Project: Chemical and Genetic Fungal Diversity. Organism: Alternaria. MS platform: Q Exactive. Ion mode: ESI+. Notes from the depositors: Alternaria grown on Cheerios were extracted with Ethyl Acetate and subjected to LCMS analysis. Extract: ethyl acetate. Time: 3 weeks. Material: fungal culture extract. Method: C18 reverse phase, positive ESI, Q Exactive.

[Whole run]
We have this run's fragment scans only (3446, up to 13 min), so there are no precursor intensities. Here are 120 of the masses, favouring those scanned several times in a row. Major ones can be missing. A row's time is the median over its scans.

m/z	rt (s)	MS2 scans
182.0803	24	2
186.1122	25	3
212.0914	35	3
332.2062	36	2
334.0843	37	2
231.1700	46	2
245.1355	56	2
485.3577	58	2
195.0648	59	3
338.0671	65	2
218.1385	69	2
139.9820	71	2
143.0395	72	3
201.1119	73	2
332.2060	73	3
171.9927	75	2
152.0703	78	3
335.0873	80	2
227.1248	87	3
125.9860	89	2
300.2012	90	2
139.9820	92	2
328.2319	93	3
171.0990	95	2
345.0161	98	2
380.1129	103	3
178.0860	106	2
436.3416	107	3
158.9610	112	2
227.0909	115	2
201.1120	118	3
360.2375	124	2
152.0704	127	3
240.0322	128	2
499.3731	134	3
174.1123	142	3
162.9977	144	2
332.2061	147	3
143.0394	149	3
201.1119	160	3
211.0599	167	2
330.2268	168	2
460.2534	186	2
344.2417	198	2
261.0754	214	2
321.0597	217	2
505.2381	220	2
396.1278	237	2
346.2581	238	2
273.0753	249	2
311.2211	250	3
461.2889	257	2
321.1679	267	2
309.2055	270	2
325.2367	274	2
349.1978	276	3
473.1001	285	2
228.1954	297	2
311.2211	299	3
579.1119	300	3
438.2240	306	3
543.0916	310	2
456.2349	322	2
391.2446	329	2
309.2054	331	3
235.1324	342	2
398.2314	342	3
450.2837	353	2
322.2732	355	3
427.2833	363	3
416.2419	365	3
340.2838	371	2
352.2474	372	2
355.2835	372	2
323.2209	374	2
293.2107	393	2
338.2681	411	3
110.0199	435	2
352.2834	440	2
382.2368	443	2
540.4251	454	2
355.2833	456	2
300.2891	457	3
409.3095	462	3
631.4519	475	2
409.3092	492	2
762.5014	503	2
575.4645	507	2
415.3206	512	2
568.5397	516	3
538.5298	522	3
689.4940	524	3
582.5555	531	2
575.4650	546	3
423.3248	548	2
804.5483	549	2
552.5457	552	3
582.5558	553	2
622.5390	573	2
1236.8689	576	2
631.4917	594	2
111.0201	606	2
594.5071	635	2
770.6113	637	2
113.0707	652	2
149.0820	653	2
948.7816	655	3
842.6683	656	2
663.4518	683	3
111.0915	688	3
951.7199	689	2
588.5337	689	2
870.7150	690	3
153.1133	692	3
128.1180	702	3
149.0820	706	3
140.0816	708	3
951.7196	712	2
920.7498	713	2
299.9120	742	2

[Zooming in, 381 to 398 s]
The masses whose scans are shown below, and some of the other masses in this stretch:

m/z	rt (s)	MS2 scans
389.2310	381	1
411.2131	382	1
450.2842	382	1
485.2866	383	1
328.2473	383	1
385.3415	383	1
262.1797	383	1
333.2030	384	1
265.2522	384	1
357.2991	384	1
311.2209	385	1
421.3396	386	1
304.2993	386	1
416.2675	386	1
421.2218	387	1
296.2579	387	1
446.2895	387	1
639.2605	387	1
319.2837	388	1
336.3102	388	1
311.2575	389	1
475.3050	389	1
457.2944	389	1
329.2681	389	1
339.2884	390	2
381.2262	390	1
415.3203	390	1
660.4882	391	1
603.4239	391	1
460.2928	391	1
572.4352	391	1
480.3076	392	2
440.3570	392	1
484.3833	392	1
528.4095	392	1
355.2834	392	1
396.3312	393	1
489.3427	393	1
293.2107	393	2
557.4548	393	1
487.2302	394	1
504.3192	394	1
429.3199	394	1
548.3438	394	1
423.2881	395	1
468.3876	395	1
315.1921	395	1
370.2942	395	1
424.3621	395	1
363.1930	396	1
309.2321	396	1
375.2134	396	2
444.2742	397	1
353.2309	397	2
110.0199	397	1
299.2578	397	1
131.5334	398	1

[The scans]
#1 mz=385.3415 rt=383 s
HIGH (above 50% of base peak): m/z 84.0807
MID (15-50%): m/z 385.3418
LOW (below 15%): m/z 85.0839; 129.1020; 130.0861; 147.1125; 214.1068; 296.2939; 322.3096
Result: Likely formula C22H44N2O3 ([M+H]+, ion C22H45N2O3+). Class: Carboxylic acids and derivatives.
Ranked candidates for C22H44N2O3 [M+H]+:
- 2-amino-6-(hexadecanoylamino)hexanoic acid, CCCCCCCCCCCCCCCC(=O)NCCCCC(N)C(=O)O (18%)
- Lys-C16:0, CCCCCCCCCCCCCCCC(=O)NC(CCCCN)C(=O)O (12%)
- none of these (70%)
Fragment ions:
- 84.0807: C5H10N+
- 130.0861: C6H12NO2+
- 147.1125: C6H15N2O2+
- 322.3096: C21H40NO+ (CH5NO2 lost)
- 385.3418: precursor

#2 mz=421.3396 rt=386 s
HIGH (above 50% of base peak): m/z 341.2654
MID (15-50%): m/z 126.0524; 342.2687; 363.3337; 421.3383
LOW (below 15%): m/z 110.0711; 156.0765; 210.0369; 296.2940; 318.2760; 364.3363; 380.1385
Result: Tentative composition C23H46N2NaO3+. This scan alone may not settle the call. Some main peaks are unassigned, so the spectrum may be mixed.

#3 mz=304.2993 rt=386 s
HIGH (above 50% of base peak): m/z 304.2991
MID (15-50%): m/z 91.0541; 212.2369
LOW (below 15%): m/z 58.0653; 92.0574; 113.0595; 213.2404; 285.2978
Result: Benzododecinium, CCCCCCCCCCCC[N+](C)(C)Cc1ccccc1 or a close isomer (C21H38N, [M]+). Class: Benzene and substituted derivatives.
Fragment ions:
- 58.0653: C3H8N+
- 91.0541: C7H7+
- 212.2369: C14H30N+ (C7H8 lost)
- 304.2991: precursor

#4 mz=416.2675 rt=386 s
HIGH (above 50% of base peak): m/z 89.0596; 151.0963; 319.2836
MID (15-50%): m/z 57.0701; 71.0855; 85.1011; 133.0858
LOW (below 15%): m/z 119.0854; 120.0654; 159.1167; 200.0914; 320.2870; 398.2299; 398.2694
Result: Tentatively 2-[2-(2-dodecoxyethoxy)ethoxy]ethyl hydrogen sulfate, CCCCCCCCCCCCOCCOCCOCCOS(=O)(=O)O or a related isomer (C18H38O7S, [M+NH4]+). Class: Organic sulfuric acids and derivatives.
Fragment ions:
- 57.0701: C4H9+
- 71.0855: C5H11+
- 85.1011: C6H13+
- 89.0596: C4H9O2+
- 119.0854: C9H11+
- 133.0858: C6H13O3+
- 151.0963: C6H15O4+
- 159.1167: C12H15+
- 200.0914: C9H14NO4+
- 319.2836: C18H39O4+ (H3NO3S lost)

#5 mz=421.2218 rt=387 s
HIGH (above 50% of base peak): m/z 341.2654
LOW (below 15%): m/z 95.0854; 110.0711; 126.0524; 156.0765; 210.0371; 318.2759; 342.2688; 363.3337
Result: Elutes with scan 4, and the two masses fit one molecule, C18H38O7S, as [M+NH4]+ there and [M+Na]+ here. Tentatively 2-[2-(2-dodecoxyethoxy)ethoxy]ethyl hydrogen sulfate, CCCCCCCCCCCCOCCOCCOCCOS(=O)(=O)O or a related isomer (C18H38O7S, [M+Na]+). Class: Organic sulfuric acids and derivatives.
Fragment ions:
- 341.2654: C18H38NaO4+ (SO3 lost)

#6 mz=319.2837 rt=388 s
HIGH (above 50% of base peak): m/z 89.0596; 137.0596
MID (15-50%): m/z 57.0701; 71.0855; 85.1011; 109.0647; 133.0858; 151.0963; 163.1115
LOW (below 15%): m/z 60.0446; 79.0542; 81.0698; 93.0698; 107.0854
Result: Formula C18H38O4, ion [M+H]+. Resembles Triethylene Glycol Monododecyl Ether (CCCCCCCCCCCCOCCOCCOCCO) but not peak for peak; possibly an isomer. The spectrum does not place double bonds or branches.
Fragment ions:
- 57.0701: C4H9+
- 71.0855: C5H11+
- 85.1011: C6H13+
- 151.0963: C6H15O4+

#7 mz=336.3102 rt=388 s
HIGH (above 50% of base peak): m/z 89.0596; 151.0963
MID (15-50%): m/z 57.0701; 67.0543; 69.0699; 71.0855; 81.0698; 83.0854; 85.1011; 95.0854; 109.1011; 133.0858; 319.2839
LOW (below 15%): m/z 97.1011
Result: Appears at about the same time as scan 6, and together they fit one molecule, C18H38O4, as [M+H]+ there and [M+NH4]+ here. [M+NH4]+ of C18H38O4; probably Triethylene Glycol Monododecyl Ether, CCCCCCCCCCCCOCCOCCOCCO or a near isomer.
Ranked candidates for C18H38O4 [M+NH4]+:
- Triethylene Glycol Monododecyl Ether, CCCCCCCCCCCCOCCOCCOCCO (22%)
- none of these (78%)
Fragment ions:
- 57.0701: C4H9+
- 67.0543: C5H7+
- 69.0699: C5H9+
- 71.0855: C5H11+
- 81.0698: C6H9+
- 83.0854: C6H11+
- 85.1011: C6H13+
- 95.0854: C7H11+
- 97.1011: C7H13+
- 109.1011: C8H13+
- 151.0963: C6H15O4+
- 319.2839: C18H39O4+ (NH3 lost)

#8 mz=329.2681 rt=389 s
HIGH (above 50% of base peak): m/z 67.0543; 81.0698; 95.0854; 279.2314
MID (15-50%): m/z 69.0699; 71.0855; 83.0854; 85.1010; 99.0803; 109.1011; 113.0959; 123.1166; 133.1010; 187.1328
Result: Likely formula C19H36O4 ([M+H]+, ion C19H37O4+).
Fragment ions:
- 67.0543: C5H7+
- 69.0699: C5H9+
- 71.0855: C5H11+
- 81.0698: C6H9+
- 83.0854: C6H11+
- 85.1010: C6H13+
- 95.0854: C7H11+
- 99.0803: C6H11O+
- 109.1011: C8H13+
- 113.0959: C7H13O+
- 123.1166: C9H15+
- 133.1010: C10H13+
- 187.1328: C10H19O3+
- 279.2314: C18H31O2+

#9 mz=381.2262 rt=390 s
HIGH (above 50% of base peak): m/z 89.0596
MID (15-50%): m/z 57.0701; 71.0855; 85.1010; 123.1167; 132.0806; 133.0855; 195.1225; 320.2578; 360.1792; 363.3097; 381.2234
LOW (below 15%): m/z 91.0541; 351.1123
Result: Tentative composition C21H33O6+. This ion alone may not settle the call.
Fragment ions:
- 57.0701: C4H9+
- 71.0855: C5H11+
- 85.1010: C6H13+
- 91.0541: C7H7+
- 123.1167: C9H15+
- 195.1225: C8H19O5+
- 381.2234: precursor

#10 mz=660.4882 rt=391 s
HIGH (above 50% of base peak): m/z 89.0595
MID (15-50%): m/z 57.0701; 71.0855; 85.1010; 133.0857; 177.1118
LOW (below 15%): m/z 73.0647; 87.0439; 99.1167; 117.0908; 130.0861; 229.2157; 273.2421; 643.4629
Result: Tentatively CCCCCCCCCCOCCOCCOCCOCCOCCOCCOCCOCCOCCOCCOCCO or a related isomer (C32H66O12, [M+NH4]+). Class: Organooxygen compounds.
Fragment ions:
- 57.0701: C4H9+
- 71.0855: C5H11+
- 73.0647: C4H9O+
- 85.1010: C6H13+
- 87.0439: C4H7O2+
- 89.0595: C4H9O2+
- 117.0908: C6H13O2+
- 133.0857: C6H13O3+
- 177.1118: C8H17O4+
- 229.2157: C14H29O2+
- 273.2421: C16H33O3+
- 643.4629: C32H67O12+ (NH3 lost)

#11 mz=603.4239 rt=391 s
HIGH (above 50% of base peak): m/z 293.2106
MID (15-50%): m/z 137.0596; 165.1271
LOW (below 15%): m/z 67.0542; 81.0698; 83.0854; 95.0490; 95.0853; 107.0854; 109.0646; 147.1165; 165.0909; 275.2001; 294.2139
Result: Tentative composition C36H59O7+.
Fragment ions:
- 81.0698: C6H9+
- 95.0490: C6H7O+
- 109.0646: C7H9O+
- 137.0596: C8H9O2+
- 165.1271: C11H17O+
- 275.2001: C18H27O2+
- 293.2106: C18H29O3+

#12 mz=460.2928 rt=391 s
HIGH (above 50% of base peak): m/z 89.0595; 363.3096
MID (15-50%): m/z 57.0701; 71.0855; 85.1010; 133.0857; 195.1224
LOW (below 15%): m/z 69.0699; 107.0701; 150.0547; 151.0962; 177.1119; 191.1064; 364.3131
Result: Tentatively CCCCCCCCCCCCOCCOCCOCCOCCOS(=O)(=O)O or a related isomer (C20H42O8S, [M+NH4]+). Class: Organic sulfuric acids and derivatives.
Fragment ions:
- 57.0701: C4H9+
- 69.0699: C5H9+
- 71.0855: C5H11+
- 85.1010: C6H13+
- 89.0595: C4H9O2+
- 107.0701: C4H11O3+
- 133.0857: C6H13O3+
- 150.0547: C8H8NO2+
- 151.0962: C6H15O4+
- 177.1119: C8H17O4+
- 191.1064: C12H15O2+
- 195.1224: C8H19O5+
- 363.3096: C20H43O5+ (H3NO3S lost)

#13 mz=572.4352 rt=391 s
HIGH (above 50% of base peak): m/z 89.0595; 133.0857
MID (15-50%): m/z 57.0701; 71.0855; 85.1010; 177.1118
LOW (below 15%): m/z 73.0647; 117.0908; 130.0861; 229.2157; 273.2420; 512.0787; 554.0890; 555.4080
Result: Ion formula C28H62NO10+; adduct and structure open. Class: Organooxygen compounds.
Fragment ions:
- 57.0701: C4H9+
- 71.0855: C5H11+
- 73.0647: C4H9O+
- 85.1010: C6H13+
- 89.0595: C4H9O2+
- 117.0908: C6H13O2+
- 133.0857: C6H13O3+
- 177.1118: C8H17O4+
- 229.2157: C14H29O2+
- 273.2420: C16H33O3+
- 555.4080: C28H59O10+ (NH3 lost)

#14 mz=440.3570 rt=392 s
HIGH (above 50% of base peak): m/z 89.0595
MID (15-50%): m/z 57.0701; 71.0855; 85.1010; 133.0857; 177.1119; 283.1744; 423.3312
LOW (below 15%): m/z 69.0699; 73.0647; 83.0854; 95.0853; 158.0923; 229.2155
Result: Tentatively CCCCCCCCCCOCCOCCOCCOCCOCCOCCO or a related isomer (C22H46O7, [M+NH4]+). Class: Organooxygen compounds.
Fragment ions:
- 57.0701: C4H9+
- 69.0699: C5H9+
- 71.0855: C5H11+
- 73.0647: C4H9O+
- 83.0854: C6H11+
- 85.1010: C6H13+
- 89.0595: C4H9O2+
- 95.0853: C7H11+
- 133.0857: C6H13O3+
- 177.1119: C8H17O4+
- 229.2155: C14H29O2+
- 283.1744: C12H27O7+
- 423.3312: C22H47O7+ (NH3 lost)

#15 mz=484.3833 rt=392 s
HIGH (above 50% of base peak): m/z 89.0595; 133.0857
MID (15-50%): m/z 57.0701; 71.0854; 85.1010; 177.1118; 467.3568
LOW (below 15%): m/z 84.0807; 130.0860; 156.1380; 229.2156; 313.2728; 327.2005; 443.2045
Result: Tentatively CCCCCCCCCCOCCOCCOCCOCCOCCOCCOCCO or a related isomer (C24H50O8, [M+NH4]+). Class: Organooxygen compounds.
Fragment ions:
- 57.0701: C4H9+
- 71.0854: C5H11+
- 85.1010: C6H13+
- 89.0595: C4H9O2+
- 133.0857: C6H13O3+
- 156.1380: C9H18NO+
- 177.1118: C8H17O4+
- 229.2156: C14H29O2+
- 327.2005: C14H31O8+
- 467.3568: C24H51O8+ (NH3 lost)

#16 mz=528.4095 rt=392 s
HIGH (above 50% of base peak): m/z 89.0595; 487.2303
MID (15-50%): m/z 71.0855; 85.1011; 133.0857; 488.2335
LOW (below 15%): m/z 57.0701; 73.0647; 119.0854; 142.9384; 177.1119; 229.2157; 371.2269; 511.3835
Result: Ion formula C26H58NO9+; adduct and structure open. Class: Organooxygen compounds.
Fragment ions:
- 57.0701: C4H9+
- 71.0855: C5H11+
- 73.0647: C4H9O+
- 85.1011: C6H13+
- 89.0595: C4H9O2+
- 119.0854: C9H11+
- 133.0857: C6H13O3+
- 177.1119: C8H17O4+
- 229.2157: C14H29O2+
- 371.2269: C16H35O9+
- 511.3835: C26H55O9+ (NH3 lost)

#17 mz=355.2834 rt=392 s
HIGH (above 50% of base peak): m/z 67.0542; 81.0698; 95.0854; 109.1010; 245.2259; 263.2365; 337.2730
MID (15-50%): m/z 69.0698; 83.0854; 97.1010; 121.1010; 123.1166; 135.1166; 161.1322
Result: Likely formula C21H38O4 ([M+H]+, ion C21H39O4+).
Fragment ions:
- 67.0542: C5H7+
- 69.0698: C5H9+
- 81.0698: C6H9+
- 83.0854: C6H11+
- 95.0854: C7H11+
- 97.1010: C7H13+
- 109.1010: C8H13+
- 123.1166: C9H15+
- 135.1166: C10H15+
- 161.1322: C12H17+
- 245.2259: C18H29+
- 263.2365: C18H31O+ (C3H8O3 lost)
- 337.2730: C21H37O3+ (H2O lost)

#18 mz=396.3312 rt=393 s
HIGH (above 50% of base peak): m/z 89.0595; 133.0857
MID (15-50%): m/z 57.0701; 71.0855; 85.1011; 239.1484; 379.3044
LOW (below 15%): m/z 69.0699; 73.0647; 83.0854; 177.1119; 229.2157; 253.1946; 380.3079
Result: Tentatively 2-[2-[2-[2-(2-decoxyethoxy)ethoxy]ethoxy]ethoxy]ethanol, CCCCCCCCCCOCCOCCOCCOCCOCCO or a related isomer (C20H42O6, [M+NH4]+). Class: Organooxygen compounds.
Fragment ions:
- 57.0701: C4H9+
- 69.0699: C5H9+
- 71.0855: C5H11+
- 73.0647: C4H9O+
- 83.0854: C6H11+
- 85.1011: C6H13+
- 89.0595: C4H9O2+
- 133.0857: C6H13O3+
- 177.1119: C8H17O4+
- 239.1484: C10H23O6+
- 379.3044: C20H43O6+ (NH3 lost)

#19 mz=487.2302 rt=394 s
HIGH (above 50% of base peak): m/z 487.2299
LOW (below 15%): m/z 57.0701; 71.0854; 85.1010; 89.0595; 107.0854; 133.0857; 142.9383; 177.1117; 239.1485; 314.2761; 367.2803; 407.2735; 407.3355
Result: Appears at about the same time as scan 12, and the two masses fit one molecule, C20H42O8S, as [M+NH4]+ there and [M+2Na-H]+ here. Without that clue: Tentative composition C27H35O8+. This scan alone may not settle the call.
Fragment ions:
- 57.0701: C4H9+
- 71.0854: C5H11+
- 85.1010: C6H13+
- 107.0854: C8H11+
- 239.1485: C10H23O6+
- 487.2299: precursor

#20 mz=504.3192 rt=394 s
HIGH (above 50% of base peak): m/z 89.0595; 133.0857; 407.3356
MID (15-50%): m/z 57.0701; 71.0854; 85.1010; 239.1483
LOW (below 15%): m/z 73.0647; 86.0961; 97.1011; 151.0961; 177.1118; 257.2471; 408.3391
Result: [M+NH4]+ of C22H46O9S; probably C12-alkyl-5-ethoxy-sulfate, CCCCCCCCCCCCOCCOCCOCCOCCOCCOS(=O)(=O)O or a near isomer. Class: Organic sulfuric acids and derivatives.
Fragment ions:
- 57.0701: C4H9+
- 71.0854: C5H11+
- 73.0647: C4H9O+
- 85.1010: C6H13+
- 89.0595: C4H9O2+
- 97.1011: C7H13+
- 133.0857: C6H13O3+
- 151.0961: C6H15O4+
- 177.1118: C8H17O4+
- 239.1483: C10H23O6+
- 257.2471: C16H33O2+
- 407.3356: C22H47O6+ (H3NO3S lost)

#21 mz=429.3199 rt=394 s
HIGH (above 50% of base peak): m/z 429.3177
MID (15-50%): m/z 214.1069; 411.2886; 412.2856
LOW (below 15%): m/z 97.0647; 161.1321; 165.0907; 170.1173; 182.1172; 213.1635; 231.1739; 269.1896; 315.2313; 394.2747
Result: Low-mass fragments fit 170.1173 C9H16NO2+, 161.1321 C12H17+, 97.0647 C6H9O+.

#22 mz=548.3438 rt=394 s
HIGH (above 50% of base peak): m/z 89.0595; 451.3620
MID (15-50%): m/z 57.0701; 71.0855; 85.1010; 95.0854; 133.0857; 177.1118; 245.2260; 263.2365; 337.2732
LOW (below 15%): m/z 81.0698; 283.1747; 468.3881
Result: Tentatively CCCCCCCCCCCCOCCOCCOCCOCCOCCOCCOS(=O)(=O)O or a related isomer (C24H50O10S, [M+NH4]+).
Fragment ions:
- 57.0701: C4H9+
- 71.0855: C5H11+
- 81.0698: C6H9+
- 85.1010: C6H13+
- 89.0595: C4H9O2+
- 95.0854: C7H11+
- 133.0857: C6H13O3+
- 177.1118: C8H17O4+
- 245.2260: C18H29+
- 263.2365: C18H31O+
- 283.1747: C12H27O7+
- 337.2732: C21H37O3+
- 451.3620: C24H51O7+ (H3NO3S lost)

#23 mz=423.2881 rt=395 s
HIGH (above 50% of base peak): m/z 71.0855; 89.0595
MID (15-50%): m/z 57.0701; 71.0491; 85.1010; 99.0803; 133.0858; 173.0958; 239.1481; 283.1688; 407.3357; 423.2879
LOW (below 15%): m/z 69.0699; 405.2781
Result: Tentative composition C28H39O3+.
Fragment ions:
- 57.0701: C4H9+
- 69.0699: C5H9+
- 71.0491: C4H7O+
- 71.0855: C5H11+
- 85.1010: C6H13+
- 99.0803: C6H11O+
- 173.0958: C12H13O+
- 283.1688: C19H23O2+
- 405.2781: C28H37O2+ (H2O lost)
- 423.2879: precursor

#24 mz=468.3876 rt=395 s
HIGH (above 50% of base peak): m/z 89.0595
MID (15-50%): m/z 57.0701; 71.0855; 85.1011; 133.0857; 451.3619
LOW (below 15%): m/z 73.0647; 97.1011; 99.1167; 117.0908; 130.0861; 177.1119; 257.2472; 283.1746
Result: Tentatively Hexaethylene glycol monododecyl ether, CCCCCCCCCCCCOCCOCCOCCOCCOCCOCCO or a related isomer (C24H50O7, [M+NH4]+). Class: Organooxygen compounds.
Fragment ions:
- 57.0701: C4H9+
- 71.0855: C5H11+
- 73.0647: C4H9O+
- 85.1011: C6H13+
- 257.2472: C16H33O2+
- 283.1746: C12H27O7+
- 451.3619: C24H51O7+ (NH3 lost)

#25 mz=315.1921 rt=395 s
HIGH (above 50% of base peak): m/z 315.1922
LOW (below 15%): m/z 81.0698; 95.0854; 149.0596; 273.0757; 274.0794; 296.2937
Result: Tentative composition C18H28NaO3+. This scan alone may not settle the call.

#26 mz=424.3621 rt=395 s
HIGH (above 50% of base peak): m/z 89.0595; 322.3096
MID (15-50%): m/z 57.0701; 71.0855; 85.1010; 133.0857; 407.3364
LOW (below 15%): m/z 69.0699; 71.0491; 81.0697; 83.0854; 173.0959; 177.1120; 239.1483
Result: Ion formula C22H50NO6+; adduct and structure open. Class: Organooxygen compounds.
Fragment ions:
- 57.0701: C4H9+
- 69.0699: C5H9+
- 71.0491: C4H7O+
- 71.0855: C5H11+
- 81.0697: C6H9+
- 83.0854: C6H11+
- 85.1010: C6H13+
- 239.1483: C10H23O6+
- 322.3096: C21H40NO+
- 407.3364: C22H47O6+ (NH3 lost)

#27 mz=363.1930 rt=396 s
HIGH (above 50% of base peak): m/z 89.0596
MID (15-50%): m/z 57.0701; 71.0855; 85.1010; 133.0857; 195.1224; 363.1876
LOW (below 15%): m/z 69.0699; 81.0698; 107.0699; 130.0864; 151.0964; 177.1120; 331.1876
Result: Low-mass fragments fit 133.0857 C6H13O3+, 130.0864 C6H12NO2+, 107.0699 C4H11O3+, 89.0596 C4H9O2+, 85.1010 C6H13+, 71.0855 C5H11+, 57.0701 C4H9+. Tentative formulas, best first: C17H32O6P+, score 0.27.

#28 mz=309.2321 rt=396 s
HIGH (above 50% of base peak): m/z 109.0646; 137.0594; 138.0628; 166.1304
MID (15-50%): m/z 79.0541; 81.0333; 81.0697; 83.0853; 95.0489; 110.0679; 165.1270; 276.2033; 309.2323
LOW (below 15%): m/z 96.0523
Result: Low-mass fragments fit 109.0646 C7H9O+, 95.0489 C6H7O+, 83.0853 C6H11+, 81.0697 C6H9+, 81.0333 C5H5O+, 79.0541 C6H7+.

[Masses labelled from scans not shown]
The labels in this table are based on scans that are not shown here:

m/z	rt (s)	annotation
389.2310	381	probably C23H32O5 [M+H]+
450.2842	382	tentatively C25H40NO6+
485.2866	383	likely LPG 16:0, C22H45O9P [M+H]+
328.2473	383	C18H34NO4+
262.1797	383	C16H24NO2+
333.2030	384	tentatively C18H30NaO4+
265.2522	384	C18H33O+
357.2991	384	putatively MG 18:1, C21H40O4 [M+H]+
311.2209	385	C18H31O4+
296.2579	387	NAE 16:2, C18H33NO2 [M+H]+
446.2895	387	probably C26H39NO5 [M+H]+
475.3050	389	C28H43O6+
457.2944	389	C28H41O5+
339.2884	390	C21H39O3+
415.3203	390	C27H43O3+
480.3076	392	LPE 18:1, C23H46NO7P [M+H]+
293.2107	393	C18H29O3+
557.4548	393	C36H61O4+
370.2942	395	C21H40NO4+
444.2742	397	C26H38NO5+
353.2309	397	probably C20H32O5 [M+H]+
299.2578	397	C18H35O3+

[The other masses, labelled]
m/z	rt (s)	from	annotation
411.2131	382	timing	probably [M+Na]+ of the molecule that gives 389.2310 (C23H32O5)
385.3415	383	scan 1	probably C22H44N2O3 [M+H]+
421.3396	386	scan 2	tentatively C23H46N2NaO3+ (the spectrum may be mixed)
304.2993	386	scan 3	Benzododecinium or an isomer, C21H38N [M]+, usually a lab contaminant
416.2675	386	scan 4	tentatively 2-[2-(2-dodecoxyethoxy)ethoxy]ethyl hydrogen sulfate or an isomer, C18H38O7S [M+NH4]+, usually a lab contaminant
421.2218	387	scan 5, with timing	probably [M+Na]+ of the molecule that gives 416.2675 (C18H38O7S), usually a lab contaminant
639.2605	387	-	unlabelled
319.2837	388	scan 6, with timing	probably [M+H]+ of the molecule that gives 336.3102 (likely Triethylene Glycol Monododecyl Ether or an isomer), usually a lab contaminant
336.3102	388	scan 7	likely Triethylene Glycol Monododecyl Ether or an isomer, C18H38O4 [M+NH4]+, usually a lab contaminant
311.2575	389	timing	probably [M+H-H2O]+ of the molecule that gives 329.2681 (C19H36O4)
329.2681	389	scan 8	probably C19H36O4 [M+H]+
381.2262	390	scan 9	tentatively C21H33O6+
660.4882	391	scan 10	tentatively CCCCCCCCCCOCCOCCOCCOCCOCCOCCOCCOCCOCCOCCOCCO or an isomer, C32H66O12 [M+NH4]+, usually a lab contaminant
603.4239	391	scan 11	tentatively C36H59O7+
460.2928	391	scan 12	tentatively CCCCCCCCCCCCOCCOCCOCCOCCOS(=O)(=O)O or an isomer, C20H42O8S [M+NH4]+, usually a lab contaminant
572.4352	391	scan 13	C28H62NO10+, in a PEG-type series, so probably a contaminant
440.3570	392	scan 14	tentatively CCCCCCCCCCOCCOCCOCCOCCOCCOCCO or an isomer, C22H46O7 [M+NH4]+, usually a lab contaminant
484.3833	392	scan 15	tentatively CCCCCCCCCCOCCOCCOCCOCCOCCOCCOCCO or an isomer, C24H50O8 [M+NH4]+, usually a lab contaminant
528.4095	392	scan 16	C26H58NO9+, in a PEG-type series, so probably a contaminant
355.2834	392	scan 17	probably C21H38O4 [M+H]+
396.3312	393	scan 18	tentatively 2-[2-[2-[2-(2-decoxyethoxy)ethoxy]ethoxy]ethoxy]ethanol or an isomer, C20H42O6 [M+NH4]+, usually a lab contaminant
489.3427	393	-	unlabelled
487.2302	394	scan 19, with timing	tentatively C27H35O8+, though it may just be [M+2Na-H]+ of the molecule that gives 460.2928 (tentatively CCCCCCCCCCCCOCCOCCOCCOCCOS(=O)(=O)O or an isomer), usually a lab contaminant
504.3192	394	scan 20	likely C12-alkyl-5-ethoxy-sulfate or an isomer, C22H46O9S [M+NH4]+, usually a lab contaminant
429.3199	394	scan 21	unlabelled
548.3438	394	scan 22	tentatively CCCCCCCCCCCCOCCOCCOCCOCCOCCOCCOS(=O)(=O)O or an isomer, C24H50O10S [M+NH4]+, usually a lab contaminant
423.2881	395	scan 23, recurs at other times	tentatively C28H39O3+ (perhaps background, or a peak's tail)
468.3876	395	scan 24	tentatively Hexaethylene glycol monododecyl ether or an isomer, C24H50O7 [M+NH4]+, usually a lab contaminant
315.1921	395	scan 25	tentatively C18H28NaO3+
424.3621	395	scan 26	C22H50NO6+
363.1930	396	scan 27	unlabelled
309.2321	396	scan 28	unlabelled
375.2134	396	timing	probably [M+Na]+ of the molecule that gives 353.2309 (C20H32O5)
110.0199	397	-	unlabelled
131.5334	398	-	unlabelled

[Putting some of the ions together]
- At 381 s, 2 masses probably come from one molecule, C23H32O5: 389.2310 [M+H]+ and 411.2131 [M+Na]+.
- At 386 s, 2 masses probably come from one molecule, tentatively 2-[2-(2-dodecoxyethoxy)ethoxy]ethyl hydrogen sulfate or an isomer (C18H38O7S), usually a lab contaminant: 416.2675 [M+NH4]+ and 421.2218 [M+Na]+.
- At 388 s, 2 masses probably come from one molecule, likely Triethylene Glycol Monododecyl Ether or an isomer (C18H38O4), usually a lab contaminant: 336.3102 [M+NH4]+ and 319.2837 [M+H]+.
- At 389 s, 2 masses probably come from one molecule, C19H36O4: 329.2681 [M+H]+ and 311.2575 [M+H-H2O]+.
- At 397 s, 2 masses probably come from one molecule, C20H32O5: 353.2309 [M+H]+ and 375.2134 [M+Na]+.